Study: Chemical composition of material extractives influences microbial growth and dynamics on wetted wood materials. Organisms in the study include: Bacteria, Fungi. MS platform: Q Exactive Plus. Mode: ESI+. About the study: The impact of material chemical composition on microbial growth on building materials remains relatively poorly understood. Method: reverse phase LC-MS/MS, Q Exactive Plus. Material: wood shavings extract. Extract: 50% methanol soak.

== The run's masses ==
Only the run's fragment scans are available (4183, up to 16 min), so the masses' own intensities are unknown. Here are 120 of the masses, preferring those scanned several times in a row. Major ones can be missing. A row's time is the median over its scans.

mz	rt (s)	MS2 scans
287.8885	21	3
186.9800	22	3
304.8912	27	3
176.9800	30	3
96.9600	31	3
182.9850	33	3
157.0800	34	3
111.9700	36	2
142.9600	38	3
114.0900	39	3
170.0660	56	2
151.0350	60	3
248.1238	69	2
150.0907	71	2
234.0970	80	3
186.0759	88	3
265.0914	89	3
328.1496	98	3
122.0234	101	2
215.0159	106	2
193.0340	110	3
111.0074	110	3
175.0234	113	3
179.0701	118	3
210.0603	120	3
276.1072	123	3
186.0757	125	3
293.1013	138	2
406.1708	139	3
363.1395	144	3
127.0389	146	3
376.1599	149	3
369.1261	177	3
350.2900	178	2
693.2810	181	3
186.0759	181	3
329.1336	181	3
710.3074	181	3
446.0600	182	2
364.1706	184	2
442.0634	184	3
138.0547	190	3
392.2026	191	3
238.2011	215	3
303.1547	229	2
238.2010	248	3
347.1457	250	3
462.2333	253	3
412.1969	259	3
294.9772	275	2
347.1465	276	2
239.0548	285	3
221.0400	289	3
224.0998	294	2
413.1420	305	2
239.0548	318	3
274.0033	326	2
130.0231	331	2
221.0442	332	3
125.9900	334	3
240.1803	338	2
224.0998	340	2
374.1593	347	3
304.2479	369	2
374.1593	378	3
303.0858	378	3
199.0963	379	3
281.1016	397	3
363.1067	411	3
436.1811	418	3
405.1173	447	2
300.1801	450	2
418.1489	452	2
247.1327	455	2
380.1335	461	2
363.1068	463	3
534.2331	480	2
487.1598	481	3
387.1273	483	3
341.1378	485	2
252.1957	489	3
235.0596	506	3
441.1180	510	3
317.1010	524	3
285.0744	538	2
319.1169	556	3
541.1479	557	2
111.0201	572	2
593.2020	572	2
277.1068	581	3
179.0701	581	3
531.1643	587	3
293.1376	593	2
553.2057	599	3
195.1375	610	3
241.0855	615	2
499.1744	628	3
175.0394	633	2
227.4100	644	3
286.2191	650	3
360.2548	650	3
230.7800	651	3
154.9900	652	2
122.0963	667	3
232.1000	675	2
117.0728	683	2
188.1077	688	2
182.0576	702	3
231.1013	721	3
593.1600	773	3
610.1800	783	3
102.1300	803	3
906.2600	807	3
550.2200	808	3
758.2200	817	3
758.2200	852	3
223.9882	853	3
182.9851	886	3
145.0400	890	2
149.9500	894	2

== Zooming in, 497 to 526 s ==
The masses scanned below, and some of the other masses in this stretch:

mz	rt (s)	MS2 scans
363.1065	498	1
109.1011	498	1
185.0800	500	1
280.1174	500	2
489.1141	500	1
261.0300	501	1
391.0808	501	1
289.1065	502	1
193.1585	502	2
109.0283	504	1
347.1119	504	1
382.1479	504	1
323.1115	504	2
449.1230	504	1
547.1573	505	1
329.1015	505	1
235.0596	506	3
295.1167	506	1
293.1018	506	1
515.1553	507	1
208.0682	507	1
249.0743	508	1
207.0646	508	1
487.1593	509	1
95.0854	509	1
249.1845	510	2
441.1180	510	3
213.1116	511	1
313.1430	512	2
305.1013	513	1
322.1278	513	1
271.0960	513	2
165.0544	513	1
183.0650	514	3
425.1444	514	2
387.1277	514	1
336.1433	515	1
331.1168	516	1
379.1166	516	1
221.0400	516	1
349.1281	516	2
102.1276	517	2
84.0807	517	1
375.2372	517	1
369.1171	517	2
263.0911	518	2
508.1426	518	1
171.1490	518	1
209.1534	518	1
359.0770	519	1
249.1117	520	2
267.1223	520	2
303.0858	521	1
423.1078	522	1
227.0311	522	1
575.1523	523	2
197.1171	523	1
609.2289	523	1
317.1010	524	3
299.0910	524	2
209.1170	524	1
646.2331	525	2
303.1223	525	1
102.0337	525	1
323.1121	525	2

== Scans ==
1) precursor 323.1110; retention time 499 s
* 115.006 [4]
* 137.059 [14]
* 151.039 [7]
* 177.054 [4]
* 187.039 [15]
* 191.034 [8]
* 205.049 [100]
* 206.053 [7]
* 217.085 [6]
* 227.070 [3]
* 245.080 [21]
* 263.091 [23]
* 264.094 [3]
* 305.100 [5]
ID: Ion C16H19O7+, likely [M+H]+ of C16H18O7; structure open. Confidence 0.72.
Peaks: m/z 137.059 C8H9O2+ loss of C8H10O5 | m/z 151.039 C8H7O3+ loss of C8H12O4 | m/z 187.039 C11H7O3+ loss of C5H12O4 | m/z 191.034 C10H7O4+ loss of C6H12O3 | m/z 205.049 C11H9O4+ loss of C5H10O3 | m/z 217.085 C13H13O3+ loss of C3H6O4 | m/z 245.080 C14H13O4+ loss of C2H6O3 | m/z 263.091 C14H15O5+ loss of C2H4O2 | m/z 305.100 C16H17O6+ loss of H2O

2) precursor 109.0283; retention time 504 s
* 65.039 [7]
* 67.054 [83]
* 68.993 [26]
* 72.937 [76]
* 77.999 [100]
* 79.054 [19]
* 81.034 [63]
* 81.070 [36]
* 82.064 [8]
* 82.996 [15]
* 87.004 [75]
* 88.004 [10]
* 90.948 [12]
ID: The ion is C6H5O2+. Much of the strong signal is not assigned to this ion.

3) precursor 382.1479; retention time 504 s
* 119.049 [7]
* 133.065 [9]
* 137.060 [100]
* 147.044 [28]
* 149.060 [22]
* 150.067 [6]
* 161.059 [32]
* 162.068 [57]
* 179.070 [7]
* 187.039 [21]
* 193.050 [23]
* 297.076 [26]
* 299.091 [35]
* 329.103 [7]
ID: [M+NH4]+ of C18H20O8; best candidate, uncertain: guaiacylglycerol-beta-vanillic acid ether, COc1cc(C(O)C(CO)Oc2ccc(C(=O)O)cc2OC)ccc1O. Confidence 0.51.
Peaks: m/z 119.049 C8H7O+ | m/z 133.065 C9H9O+ | m/z 137.060 C8H9O2+ | m/z 147.044 C9H7O2+ | m/z 149.060 C9H9O2+ | m/z 161.059 C10H9O2+ | m/z 179.070 C10H11O3+ | m/z 187.039 C11H7O3+ loss of C7H17NO5 | m/z 193.050 C10H9O4+ loss of C8H15NO4 | m/z 297.076 C17H13O5+ | m/z 299.091 C17H15O5+ | m/z 329.103 C18H17O6+ loss of 2 H2O + NH3
Chance of each structure for C18H20O8 [M+NH4]+: guaiacylglycerol-beta-vanillic acid ether, COc1cc(C(O)C(CO)Oc2ccc(C(=O)O)cc2OC)ccc1O: 0.51 | COc1cc(C(=O)O)ccc1Oc1ccc(C(O)C(O)CO)cc1OC: 0.07 | not listed: 0.42

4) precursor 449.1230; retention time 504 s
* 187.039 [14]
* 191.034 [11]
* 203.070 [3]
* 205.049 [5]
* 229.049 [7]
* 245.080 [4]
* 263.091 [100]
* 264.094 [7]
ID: Ranked ion formulas (unconfirmed): C25H21O8+ 0.20.

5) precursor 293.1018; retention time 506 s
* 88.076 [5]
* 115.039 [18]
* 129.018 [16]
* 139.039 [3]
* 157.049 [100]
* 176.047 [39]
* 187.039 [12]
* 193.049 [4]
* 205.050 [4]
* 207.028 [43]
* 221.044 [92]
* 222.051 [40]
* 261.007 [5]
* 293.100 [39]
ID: Ion C15H17O6+, likely [M+H]+ of C15H16O6; structure open. Confidence 0.98. Class: Coumarins and derivatives.
Peaks: m/z 115.039 C5H7O3+ loss of C10H10O3 | m/z 129.018 C5H5O4+ loss of C10H12O2 | m/z 157.049 C7H9O4+ loss of C8H8O2 | m/z 187.039 C11H7O3+ loss of C4H10O3 | m/z 207.028 C10H7O5+ loss of C5H10O | m/z 221.044 C11H9O5+ loss of C4H8O | m/z 293.100 C15H17O6+ (precursor)
Chance of each structure for C15H16O6 [M+H]+: C=C(C)C(O)C(O)c1cc2ccc(=O)oc2c(O)c1OC: 0.19 | not listed: 0.81

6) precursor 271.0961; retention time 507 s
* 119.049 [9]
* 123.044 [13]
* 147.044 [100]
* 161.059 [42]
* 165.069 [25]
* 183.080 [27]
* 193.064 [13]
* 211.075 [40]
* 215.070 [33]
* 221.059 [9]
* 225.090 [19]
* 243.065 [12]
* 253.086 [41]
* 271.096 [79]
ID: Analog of Rhapontigenin (COc1ccc(C=Cc2cc(O)cc(O)c2)cc1O); mass difference +12.0000, +C. (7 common, 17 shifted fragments) That gives C16H14O4 ([M+H]+). Treat the relationship as a lead only.
Peaks: m/z 119.049 C8H7O+ loss of C8H8O3 | m/z 123.044 C7H7O2+ loss of C9H8O2 | m/z 147.044 C9H7O2+ loss of C7H8O2 | m/z 161.059 C10H9O2+ loss of C6H6O2 | m/z 165.069 C13H9+ loss of C3H6O4 | m/z 183.080 C13H11O+ loss of C3H4O3 | m/z 193.064 C14H9O+ loss of C2H6O3 | m/z 211.075 C14H11O2+ loss of C2H4O2 | m/z 221.059 C15H9O2+ | m/z 225.090 C15H13O2+ loss of CH2O2 | m/z 253.086 C16H13O3+ loss of H2O | m/z 271.096 C16H15O4+ (precursor)

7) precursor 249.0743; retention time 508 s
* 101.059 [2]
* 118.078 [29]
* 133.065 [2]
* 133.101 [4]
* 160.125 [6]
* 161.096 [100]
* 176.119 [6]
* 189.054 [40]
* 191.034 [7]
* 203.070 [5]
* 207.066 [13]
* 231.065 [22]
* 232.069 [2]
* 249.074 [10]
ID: Ion C13H13O5+, likely [M+H]+ of C13H12O5; structure open. Confidence 0.75.
Peaks: m/z 133.101 C10H13+ loss of C3O5 | m/z 161.096 C11H13O+ loss of C2O4 | m/z 189.054 C11H9O3+ loss of C2H4O2 | m/z 191.034 C10H7O4+ loss of C3H6O | m/z 203.070 C12H11O3+ loss of CH2O2 | m/z 207.066 C11H11O4+ loss of C2H2O | m/z 231.065 C13H11O4+ loss of H2O | m/z 249.074 C13H13O5+ (precursor)

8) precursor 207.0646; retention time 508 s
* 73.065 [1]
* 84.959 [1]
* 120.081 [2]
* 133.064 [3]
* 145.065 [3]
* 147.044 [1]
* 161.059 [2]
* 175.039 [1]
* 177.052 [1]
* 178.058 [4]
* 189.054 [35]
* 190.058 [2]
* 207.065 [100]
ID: The ion is C11H11O4+. Confidence 1.00. Class: Coumarins and derivatives.
Peaks: m/z 133.064 C9H9O+ loss of C2H2O3 | m/z 145.065 C10H9O+ loss of CH2O3 | m/z 161.059 C10H9O2+ loss of CH2O2 | m/z 189.054 C11H9O3+ loss of H2O | m/z 207.065 C11H11O4+ (precursor)

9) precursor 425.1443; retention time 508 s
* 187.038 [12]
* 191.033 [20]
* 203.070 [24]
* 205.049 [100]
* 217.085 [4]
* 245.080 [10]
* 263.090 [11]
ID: Ion C20H25O10+, likely [M+H]+ of C20H24O10; structure open. Confidence 0.92.
Peaks: m/z 187.038 C11H7O3+ | m/z 191.033 C10H7O4+ | m/z 203.070 C12H11O3+ | m/z 205.049 C11H9O4+ | m/z 217.085 C13H13O3+ | m/z 245.080 C14H13O4+ loss of C6H12O6 | m/z 263.090 C14H15O5+ loss of C6H10O5

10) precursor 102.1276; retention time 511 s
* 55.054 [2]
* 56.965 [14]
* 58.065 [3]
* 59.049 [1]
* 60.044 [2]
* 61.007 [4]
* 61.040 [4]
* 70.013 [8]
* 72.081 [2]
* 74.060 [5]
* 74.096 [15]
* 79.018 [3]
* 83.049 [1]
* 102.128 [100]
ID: [M+H]+ of C6H15N; best candidate, uncertain: Triethylamine, CCN(CC)CC.

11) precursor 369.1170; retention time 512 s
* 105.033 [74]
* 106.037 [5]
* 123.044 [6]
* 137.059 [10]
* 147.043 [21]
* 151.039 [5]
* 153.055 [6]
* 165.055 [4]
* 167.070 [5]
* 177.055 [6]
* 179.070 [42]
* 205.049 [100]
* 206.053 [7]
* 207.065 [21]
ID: Ion formula probably C17H21O9+. This ion alone may not settle the call. Confidence 0.80.
Peaks: m/z 105.033 C7H5O+ | m/z 123.044 C7H7O2+ | m/z 137.059 C8H9O2+ | m/z 147.043 C9H7O2+ | m/z 151.039 C8H7O3+ | m/z 153.055 C8H9O3+ | m/z 165.055 C9H9O3+ | m/z 167.070 C9H11O3+ | m/z 177.055 C10H9O3+ loss of C7H12O6 | m/z 179.070 C10H11O3+ loss of C7H10O6 | m/z 205.049 C11H9O4+ loss of C6H12O5 | m/z 207.065 C11H11O4+ loss of C6H10O5

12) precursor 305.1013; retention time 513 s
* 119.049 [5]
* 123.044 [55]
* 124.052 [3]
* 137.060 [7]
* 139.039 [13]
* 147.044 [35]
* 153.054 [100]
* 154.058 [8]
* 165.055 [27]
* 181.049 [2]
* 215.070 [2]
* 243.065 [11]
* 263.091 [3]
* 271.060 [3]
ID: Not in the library, but it fragments like 3`,4,4`,5,7-Pentahydroxyflavan (Oc1cc(O)c2c(c1)OC(c1ccc(O)c(O)c1)CC2O) offset by +14.0157 = +CH2. 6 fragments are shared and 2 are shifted. That gives C16H16O6 ([M+H]+). The scaffold is a hypothesis.
Peaks: m/z 119.049 C8H7O+ loss of C8H10O5 | m/z 123.044 C7H7O2+ loss of C9H10O4 | m/z 137.060 C8H9O2+ loss of C8H8O4 | m/z 139.039 C7H7O3+ loss of C9H10O3 | m/z 147.044 C9H7O2+ loss of C7H10O4 | m/z 153.054 C8H9O3+ loss of C8H8O3 | m/z 165.055 C9H9O3+ loss of C7H8O3

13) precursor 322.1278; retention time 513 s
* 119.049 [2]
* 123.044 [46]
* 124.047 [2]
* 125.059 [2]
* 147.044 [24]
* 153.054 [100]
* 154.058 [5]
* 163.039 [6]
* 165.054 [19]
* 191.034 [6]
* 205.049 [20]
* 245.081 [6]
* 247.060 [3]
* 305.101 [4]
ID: The ion is C16H20NO6+. Confidence 0.91.
Peaks: m/z 123.044 C7H7O2+ loss of C9H13NO4 | m/z 147.044 C9H7O2+ loss of C7H13NO4 | m/z 153.054 C8H9O3+ loss of C8H11NO3 | m/z 163.039 C9H7O3+ loss of C7H13NO3 | m/z 165.054 C9H9O3+ loss of C7H11NO3 | m/z 191.034 C10H7O4+ loss of C6H13NO2 | m/z 205.049 C11H9O4+ loss of C5H11NO2 | m/z 245.081 C14H13O4+ loss of C2H7NO2 | m/z 305.101 C16H17O6+ loss of NH3

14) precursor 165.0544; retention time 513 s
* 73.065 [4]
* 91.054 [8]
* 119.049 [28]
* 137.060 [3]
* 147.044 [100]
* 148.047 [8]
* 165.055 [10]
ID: The ion is C9H9O3+. Confidence 1.00. Class: Cinnamic acids and derivatives.
Peaks: m/z 91.054 C7H7+ loss of C2H2O3 | m/z 119.049 C8H7O+ loss of CH2O2 | m/z 147.044 C9H7O2+ loss of H2O | m/z 165.055 C9H9O3+ (precursor)

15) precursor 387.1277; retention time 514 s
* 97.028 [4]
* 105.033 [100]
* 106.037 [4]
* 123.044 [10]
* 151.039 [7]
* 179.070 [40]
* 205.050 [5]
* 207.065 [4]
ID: [M+H]+ of C17H22O10; a weak lead is COC1C(C(=O)O)OC(OCC(O)COC(=O)c2ccccc2)C(O)C1O or something close to it. Confidence 0.64. Class: Organooxygen compounds.
Peaks: m/z 97.028 C5H5O2+ | m/z 105.033 C7H5O+ | m/z 123.044 C7H7O2+ | m/z 151.039 C8H7O3+ | m/z 179.070 C10H11O3+ | m/z 205.050 C11H9O4+ loss of C6H14O6 | m/z 207.065 C11H11O4+ loss of C6H12O6

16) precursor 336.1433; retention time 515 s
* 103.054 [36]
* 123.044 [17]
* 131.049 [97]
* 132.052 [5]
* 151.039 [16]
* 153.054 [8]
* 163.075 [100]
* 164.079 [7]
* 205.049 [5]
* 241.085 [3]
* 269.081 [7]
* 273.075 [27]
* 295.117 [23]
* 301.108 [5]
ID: Ion formula probably C17H22NO6+. Confidence 0.87.
Peaks: m/z 103.054 C8H7+ | m/z 123.044 C7H7O2+ | m/z 131.049 C9H7O+ | m/z 151.039 C8H7O3+ loss of C9H15NO3 | m/z 153.054 C8H9O3+ loss of C9H13NO3 | m/z 163.075 C10H11O2+ loss of C7H11NO4 | m/z 205.049 C11H9O4+ loss of C6H13NO2 | m/z 269.081 C16H13O4+ | m/z 273.075 C15H13O5+ | m/z 295.117 C15H19O6+ loss of C2H3N | m/z 301.108 C17H17O5+ loss of H2O + NH3

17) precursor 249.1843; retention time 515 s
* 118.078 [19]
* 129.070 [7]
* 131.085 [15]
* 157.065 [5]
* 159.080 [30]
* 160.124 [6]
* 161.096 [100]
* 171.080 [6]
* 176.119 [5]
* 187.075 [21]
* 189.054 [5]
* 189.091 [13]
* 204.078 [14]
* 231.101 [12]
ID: Ion C16H25O2+, likely [M+H]+ of C16H24O2; structure open. A better scan would help confirm this. Confidence 0.77.
Peaks: m/z 129.070 C10H9+ | m/z 131.085 C10H11+ loss of C6H14O2 | m/z 161.096 C11H13O+ loss of C5H12O

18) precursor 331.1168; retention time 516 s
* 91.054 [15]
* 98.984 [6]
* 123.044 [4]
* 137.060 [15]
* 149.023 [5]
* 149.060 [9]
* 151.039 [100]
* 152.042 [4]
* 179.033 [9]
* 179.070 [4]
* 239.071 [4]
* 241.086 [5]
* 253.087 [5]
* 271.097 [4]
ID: Ion C18H19O6+, likely [M+H]+ of C18H18O6; structure open. Confidence 0.81.
Peaks: m/z 91.054 C7H7+ | m/z 137.060 C8H9O2+ loss of C10H10O4 | m/z 149.023 C8H5O3+ loss of C10H14O3 | m/z 149.060 C9H9O2+ loss of C9H10O4 | m/z 151.039 C8H7O3+ loss of C10H12O3 | m/z 179.033 C9H7O4+ loss of C9H12O2 | m/z 239.071 C15H11O3+ loss of C3H8O3 | m/z 241.086 C15H13O3+ loss of C3H6O3 | m/z 253.087 C16H13O3+ loss of C2H6O3

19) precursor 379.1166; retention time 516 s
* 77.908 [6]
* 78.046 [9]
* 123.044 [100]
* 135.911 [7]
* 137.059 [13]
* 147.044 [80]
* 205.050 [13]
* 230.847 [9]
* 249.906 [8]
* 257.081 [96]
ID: Ion formula probably C22H19O6+. Confidence 0.83.
Peaks: m/z 123.044 C7H7O2+ | m/z 137.059 C8H9O2+ | m/z 147.044 C9H7O2+ | m/z 205.050 C11H9O4+ loss of C11H10O2 | m/z 257.081 C15H13O4+ loss of C7H6O2

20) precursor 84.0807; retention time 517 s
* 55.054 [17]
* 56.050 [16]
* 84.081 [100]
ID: Ion C5H10N+, likely [M+H]+ of C5H9N; structure open. Confidence 0.81.
Peaks: m/z 55.054 C4H7+ loss of CH3N | m/z 56.050 C3H6N+ loss of C2H4 | m/z 84.081 C5H10N+ (precursor)
Chance of each structure for C5H9N [M+H]+: 1,2,3,6-Tetrahydropyridine, C1=CCNCC1: 0.14 | 2-methyl-1-pyrroline, CC1=NCCC1: 0.03 | not listed: 0.83

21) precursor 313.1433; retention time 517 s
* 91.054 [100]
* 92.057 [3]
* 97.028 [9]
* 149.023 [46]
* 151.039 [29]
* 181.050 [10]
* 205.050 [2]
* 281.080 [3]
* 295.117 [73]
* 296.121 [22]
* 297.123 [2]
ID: [M+H]+ of C19H20O4; a weak lead is Benzyl butyl phthalate, CCCCOC(=O)c1ccccc1C(=O)OCc1ccccc1 or something close to it. Confidence 0.56. Class: Benzene and substituted derivatives.
Peaks: m/z 91.054 C7H7+ | m/z 97.028 C5H5O2+ | m/z 149.023 C8H5O3+ loss of C11H16O | m/z 151.039 C8H7O3+ loss of C11H14O | m/z 181.050 C9H9O4+ loss of C10H12

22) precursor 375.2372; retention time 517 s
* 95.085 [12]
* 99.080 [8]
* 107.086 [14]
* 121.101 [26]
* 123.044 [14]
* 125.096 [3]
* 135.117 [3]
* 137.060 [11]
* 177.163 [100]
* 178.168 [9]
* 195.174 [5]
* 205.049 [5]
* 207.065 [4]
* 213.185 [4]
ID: [M+H]+ of C19H34O7; a weak lead is Tsangane L 3-glucoside, CC1=C(CCC(C)O)C(C)(C)CC(OC2OC(CO)C(O)C(O)C2O)C1 or something close to it. Confidence 0.63. Class: Prenol lipids.
Peaks: m/z 95.085 C7H11+ | m/z 99.080 C6H11O+ | m/z 107.086 C8H11+ | m/z 121.101 C9H13+ | m/z 123.044 C7H7O2+ | m/z 137.060 C8H9O2+ | m/z 177.163 C13H21+ loss of C6H14O7 | m/z 195.174 C13H23O+ loss of C6H12O6
Chance of each structure for C19H34O7 [M+H]+: Tsangane L 3-glucoside, CC1=C(CCC(C)O)C(C)(C)CC(OC2OC(CO)C(O)C(O)C2O)C1: 0.33 | CC1=C(CCC(C)OC2OC(CO)C(O)C(O)C2O)C(C)(C)CC(O)C1: 0.12 | not listed: 0.55

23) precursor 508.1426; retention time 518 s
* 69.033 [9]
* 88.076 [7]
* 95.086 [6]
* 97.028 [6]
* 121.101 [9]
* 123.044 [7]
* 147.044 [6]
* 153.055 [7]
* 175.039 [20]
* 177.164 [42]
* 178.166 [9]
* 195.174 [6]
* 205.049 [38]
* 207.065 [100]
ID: Small ions: 95.086 C7H11+, 88.076 C4H10NO+. Ranked ion formulas (unconfirmed): C23H26NO12+ 0.25.

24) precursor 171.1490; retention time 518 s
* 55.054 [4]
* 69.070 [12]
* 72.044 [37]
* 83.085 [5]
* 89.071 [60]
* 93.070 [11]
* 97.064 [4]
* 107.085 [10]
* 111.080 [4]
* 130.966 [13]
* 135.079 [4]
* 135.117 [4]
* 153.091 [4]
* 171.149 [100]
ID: [M+H]+ of C9H18N2O; a weak lead is 3-Cyclohexyl-1,1-dimethylurea, CN(C)C(=O)NC1CCCCC1 or something close to it. Confidence 0.54.
Peaks: m/z 55.054 C4H7+ loss of C5H12N2O | m/z 69.070 C5H9+ loss of C4H10N2O | m/z 72.044 C3H6NO+ loss of C6H13N | m/z 83.085 C6H11+ loss of C3H8N2O | m/z 89.071 C3H9N2O+ loss of C6H10 | m/z 93.070 C7H9+ | m/z 97.064 C6H9O+ loss of C3H10N2 | m/z 107.085 C8H11+ | m/z 111.080 C7H11O+ loss of C2H8N2 | m/z 171.149 C9H19N2O+ (precursor)
Chance of each structure for C9H18N2O [M+H]+: 3-Cyclohexyl-1,1-dimethylurea, CN(C)C(=O)NC1CCCCC1: 0.35 | not listed: 0.65

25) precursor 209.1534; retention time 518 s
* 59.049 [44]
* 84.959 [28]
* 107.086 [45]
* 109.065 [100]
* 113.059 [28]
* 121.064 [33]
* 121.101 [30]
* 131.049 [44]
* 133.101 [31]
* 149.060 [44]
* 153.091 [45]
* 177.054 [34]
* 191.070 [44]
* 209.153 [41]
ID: The ion is C13H21O2+. Confidence 1.00.
Peaks: m/z 59.049 C3H7O+ loss of C10H14O | m/z 107.086 C8H11+ loss of C5H10O2 | m/z 109.065 C7H9O+ loss of C6H12O | m/z 113.059 C6H9O2+ loss of C7H12 | m/z 121.064 C8H9O+ loss of C5H12O | m/z 121.101 C9H13+ loss of C4H8O2 | m/z 133.101 C10H13+ loss of C3H8O2 | m/z 153.091 C9H13O2+ loss of C4H8 | m/z 209.153 C13H21O2+ (precursor)
Chance of each structure for C13H20O2 [M+H]+: CC(=O)C=CC12OC1(C)CCCC2(C)C: 0.22 | not listed: 0.78

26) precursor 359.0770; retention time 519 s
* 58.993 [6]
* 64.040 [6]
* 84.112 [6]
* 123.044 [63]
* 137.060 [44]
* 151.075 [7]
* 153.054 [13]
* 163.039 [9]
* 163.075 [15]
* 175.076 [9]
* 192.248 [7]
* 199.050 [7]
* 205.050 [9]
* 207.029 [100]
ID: Ion formula probably C18H15O8+. Confidence 0.81.
Peaks: m/z 123.044 C7H7O2+ | m/z 137.060 C8H9O2+ | m/z 153.054 C8H9O3+ | m/z 163.039 C9H7O3+ loss of C9H8O5 | m/z 163.075 C10H11O2+ loss of C8H4O6 | m/z 175.076 C11H11O2+ loss of C7H4O6 | m/z 205.050 C11H9O4+ loss of C7H6O4 | m/z 207.029 C10H7O5+ loss of C8H8O3
Chance of each structure for C18H14O8 [M+H]+: O=c1oc2cc(O)c3c(c2cc1O)OC(c1ccc(O)c(O)c1)C(O)C3: 0.14 | not listed: 0.86

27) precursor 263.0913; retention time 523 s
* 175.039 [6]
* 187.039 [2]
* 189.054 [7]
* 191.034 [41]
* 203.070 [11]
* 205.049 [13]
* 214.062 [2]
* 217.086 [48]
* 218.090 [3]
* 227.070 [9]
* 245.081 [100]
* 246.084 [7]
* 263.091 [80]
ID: Ion C14H15O5+, likely [M+H]+ of C14H14O5; structure open. Confidence 0.96. Class: Coumarins and derivatives.
Peaks: m/z 175.039 C10H7O3+ loss of C4H8O2 | m/z 189.054 C11H9O3+ loss of C3H6O2 | m/z 191.034 C10H7O4+ loss of C4H8O | m/z 203.070 C12H11O3+ loss of C2H4O2 | m/z 205.049 C11H9O4+ loss of C3H6O | m/z 217.086 C13H13O3+ loss of CH2O2 | m/z 227.070 C14H11O3+ loss of 2 H2O | m/z 245.081 C14H13O4+ loss of H2O | m/z 263.091 C14H15O5+ (precursor)

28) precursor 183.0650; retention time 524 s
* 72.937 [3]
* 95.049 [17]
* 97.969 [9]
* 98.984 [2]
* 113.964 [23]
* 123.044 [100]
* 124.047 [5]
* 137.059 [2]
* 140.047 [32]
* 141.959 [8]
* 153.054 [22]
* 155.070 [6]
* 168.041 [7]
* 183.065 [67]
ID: Ion C9H11O4+, likely [M+H]+ of C9H10O4; structure open. Confidence 0.94.
Peaks: m/z 95.049 C6H7O+ loss of C3H4O3 | m/z 123.044 C7H7O2+ loss of C2H4O2 | m/z 153.054 C8H9O3+ loss of CH2O | m/z 155.070 C8H11O3+ loss of CO | m/z 183.065 C9H11O4+ (precursor)
Chance of each structure for C9H10O4 [M+H]+: Syringaldehyde, COc1cc(C=O)cc(OC)c1O: 0.17 | 5-hydroxy-2,4-dimethoxybenzaldehyde, COc1cc(OC)c(C=O)cc1O: 0.03 | 4-hydroxy-2,5-dimethoxybenzaldehyde, COc1cc(C=O)c(OC)cc1O: 0.03 | not listed: 0.77

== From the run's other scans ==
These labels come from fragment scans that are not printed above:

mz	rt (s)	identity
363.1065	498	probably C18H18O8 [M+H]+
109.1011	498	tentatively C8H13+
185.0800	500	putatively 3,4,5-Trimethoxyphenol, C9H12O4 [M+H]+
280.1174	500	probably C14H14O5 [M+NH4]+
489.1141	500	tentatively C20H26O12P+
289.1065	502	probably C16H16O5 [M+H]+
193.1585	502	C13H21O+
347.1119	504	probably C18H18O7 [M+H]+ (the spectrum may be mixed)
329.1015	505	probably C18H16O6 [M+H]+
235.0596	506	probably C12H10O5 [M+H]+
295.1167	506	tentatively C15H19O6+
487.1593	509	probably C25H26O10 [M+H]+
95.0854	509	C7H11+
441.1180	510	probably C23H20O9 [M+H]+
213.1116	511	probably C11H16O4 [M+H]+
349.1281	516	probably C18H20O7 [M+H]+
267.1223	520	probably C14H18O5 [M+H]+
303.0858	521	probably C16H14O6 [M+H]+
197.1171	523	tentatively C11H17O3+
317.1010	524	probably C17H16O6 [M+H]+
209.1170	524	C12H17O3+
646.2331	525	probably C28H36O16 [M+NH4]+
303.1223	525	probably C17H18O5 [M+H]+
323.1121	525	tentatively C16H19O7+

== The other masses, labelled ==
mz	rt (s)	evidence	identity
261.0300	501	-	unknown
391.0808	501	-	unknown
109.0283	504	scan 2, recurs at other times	probably C6H5O2+ (the spectrum may be mixed) (perhaps background, or a peak's tail)
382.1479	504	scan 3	tentatively guaiacylglycerol-beta-vanillic acid ether, C18H20O8 [M+NH4]+
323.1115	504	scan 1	probably C16H18O7 [M+H]+
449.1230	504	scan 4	unknown
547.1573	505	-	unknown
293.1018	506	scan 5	probably C15H16O6 [M+H]+
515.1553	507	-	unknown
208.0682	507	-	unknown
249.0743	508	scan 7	probably C13H12O5 [M+H]+
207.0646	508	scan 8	C11H11O4+
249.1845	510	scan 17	probably C16H24O2 [M+H]+
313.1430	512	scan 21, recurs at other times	tentatively Benzyl butyl phthalate or an isomer, C19H20O4 [M+H]+, usually a lab contaminant (perhaps background, or a peak's tail)
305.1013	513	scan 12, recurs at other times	probably C16H16O6 [M+H]+ (perhaps background, or a peak's tail)
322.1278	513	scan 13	C16H20NO6+
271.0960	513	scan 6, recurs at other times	probably C16H14O4 [M+H]+ (perhaps background, or a peak's tail)
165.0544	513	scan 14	C9H9O3+
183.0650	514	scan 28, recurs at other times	probably C9H10O4 [M+H]+ (perhaps background, or a peak's tail)
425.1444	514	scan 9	probably C20H24O10 [M+H]+
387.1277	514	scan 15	tentatively COC1C(C(=O)O)OC(OCC(O)COC(=O)c2ccccc2)C(O)C1O or an isomer, C17H22O10 [M+H]+
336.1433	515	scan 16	tentatively C17H22NO6+
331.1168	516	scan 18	probably C18H18O6 [M+H]+
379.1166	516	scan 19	tentatively C22H19O6+
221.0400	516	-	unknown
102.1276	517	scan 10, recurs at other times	tentatively Triethylamine, C6H15N [M+H]+, usually a lab contaminant (perhaps background, or a peak's tail)
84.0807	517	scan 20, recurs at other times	probably C5H9N [M+H]+ (perhaps background, or a peak's tail)
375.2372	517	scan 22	tentatively Tsangane L 3-glucoside or an isomer, C19H34O7 [M+H]+
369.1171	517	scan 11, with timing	probably [M+H-H2O]+ of the molecule that gives 387.1277 (C17H22O10)
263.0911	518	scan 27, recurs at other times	probably C14H14O5 [M+H]+ (perhaps background, or a peak's tail)
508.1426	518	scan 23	unknown
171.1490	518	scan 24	tentatively 3-Cyclohexyl-1,1-dimethylurea or an isomer, C9H18N2O [M+H]+
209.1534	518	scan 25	C13H21O2+
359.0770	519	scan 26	tentatively C18H15O8+
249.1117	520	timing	probably [M+H-H2O]+ of the molecule that gives 267.1223 (C14H18O5)
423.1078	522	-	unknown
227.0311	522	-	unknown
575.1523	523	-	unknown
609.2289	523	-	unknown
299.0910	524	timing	probably [M+H-H2O]+ of the molecule that gives 317.1010 (C17H16O6)
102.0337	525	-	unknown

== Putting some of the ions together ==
- At 514 s, 2 masses probably come from one molecule, tentatively COC1C(C(=O)O)OC(OCC(O)COC(=O)c2ccccc2)C(O)C1O or an isomer (C17H22O10): 387.1277 [M+H]+ and 369.1171 [M+H-H2O]+.
- At 520 s, 2 masses probably come from one molecule, C14H18O5: 267.1223 [M+H]+ and 249.1117 [M+H-H2O]+.
- At 524 s, 2 masses probably come from one molecule, C17H16O6: 317.1010 [M+H]+ and 299.0910 [M+H-H2O]+.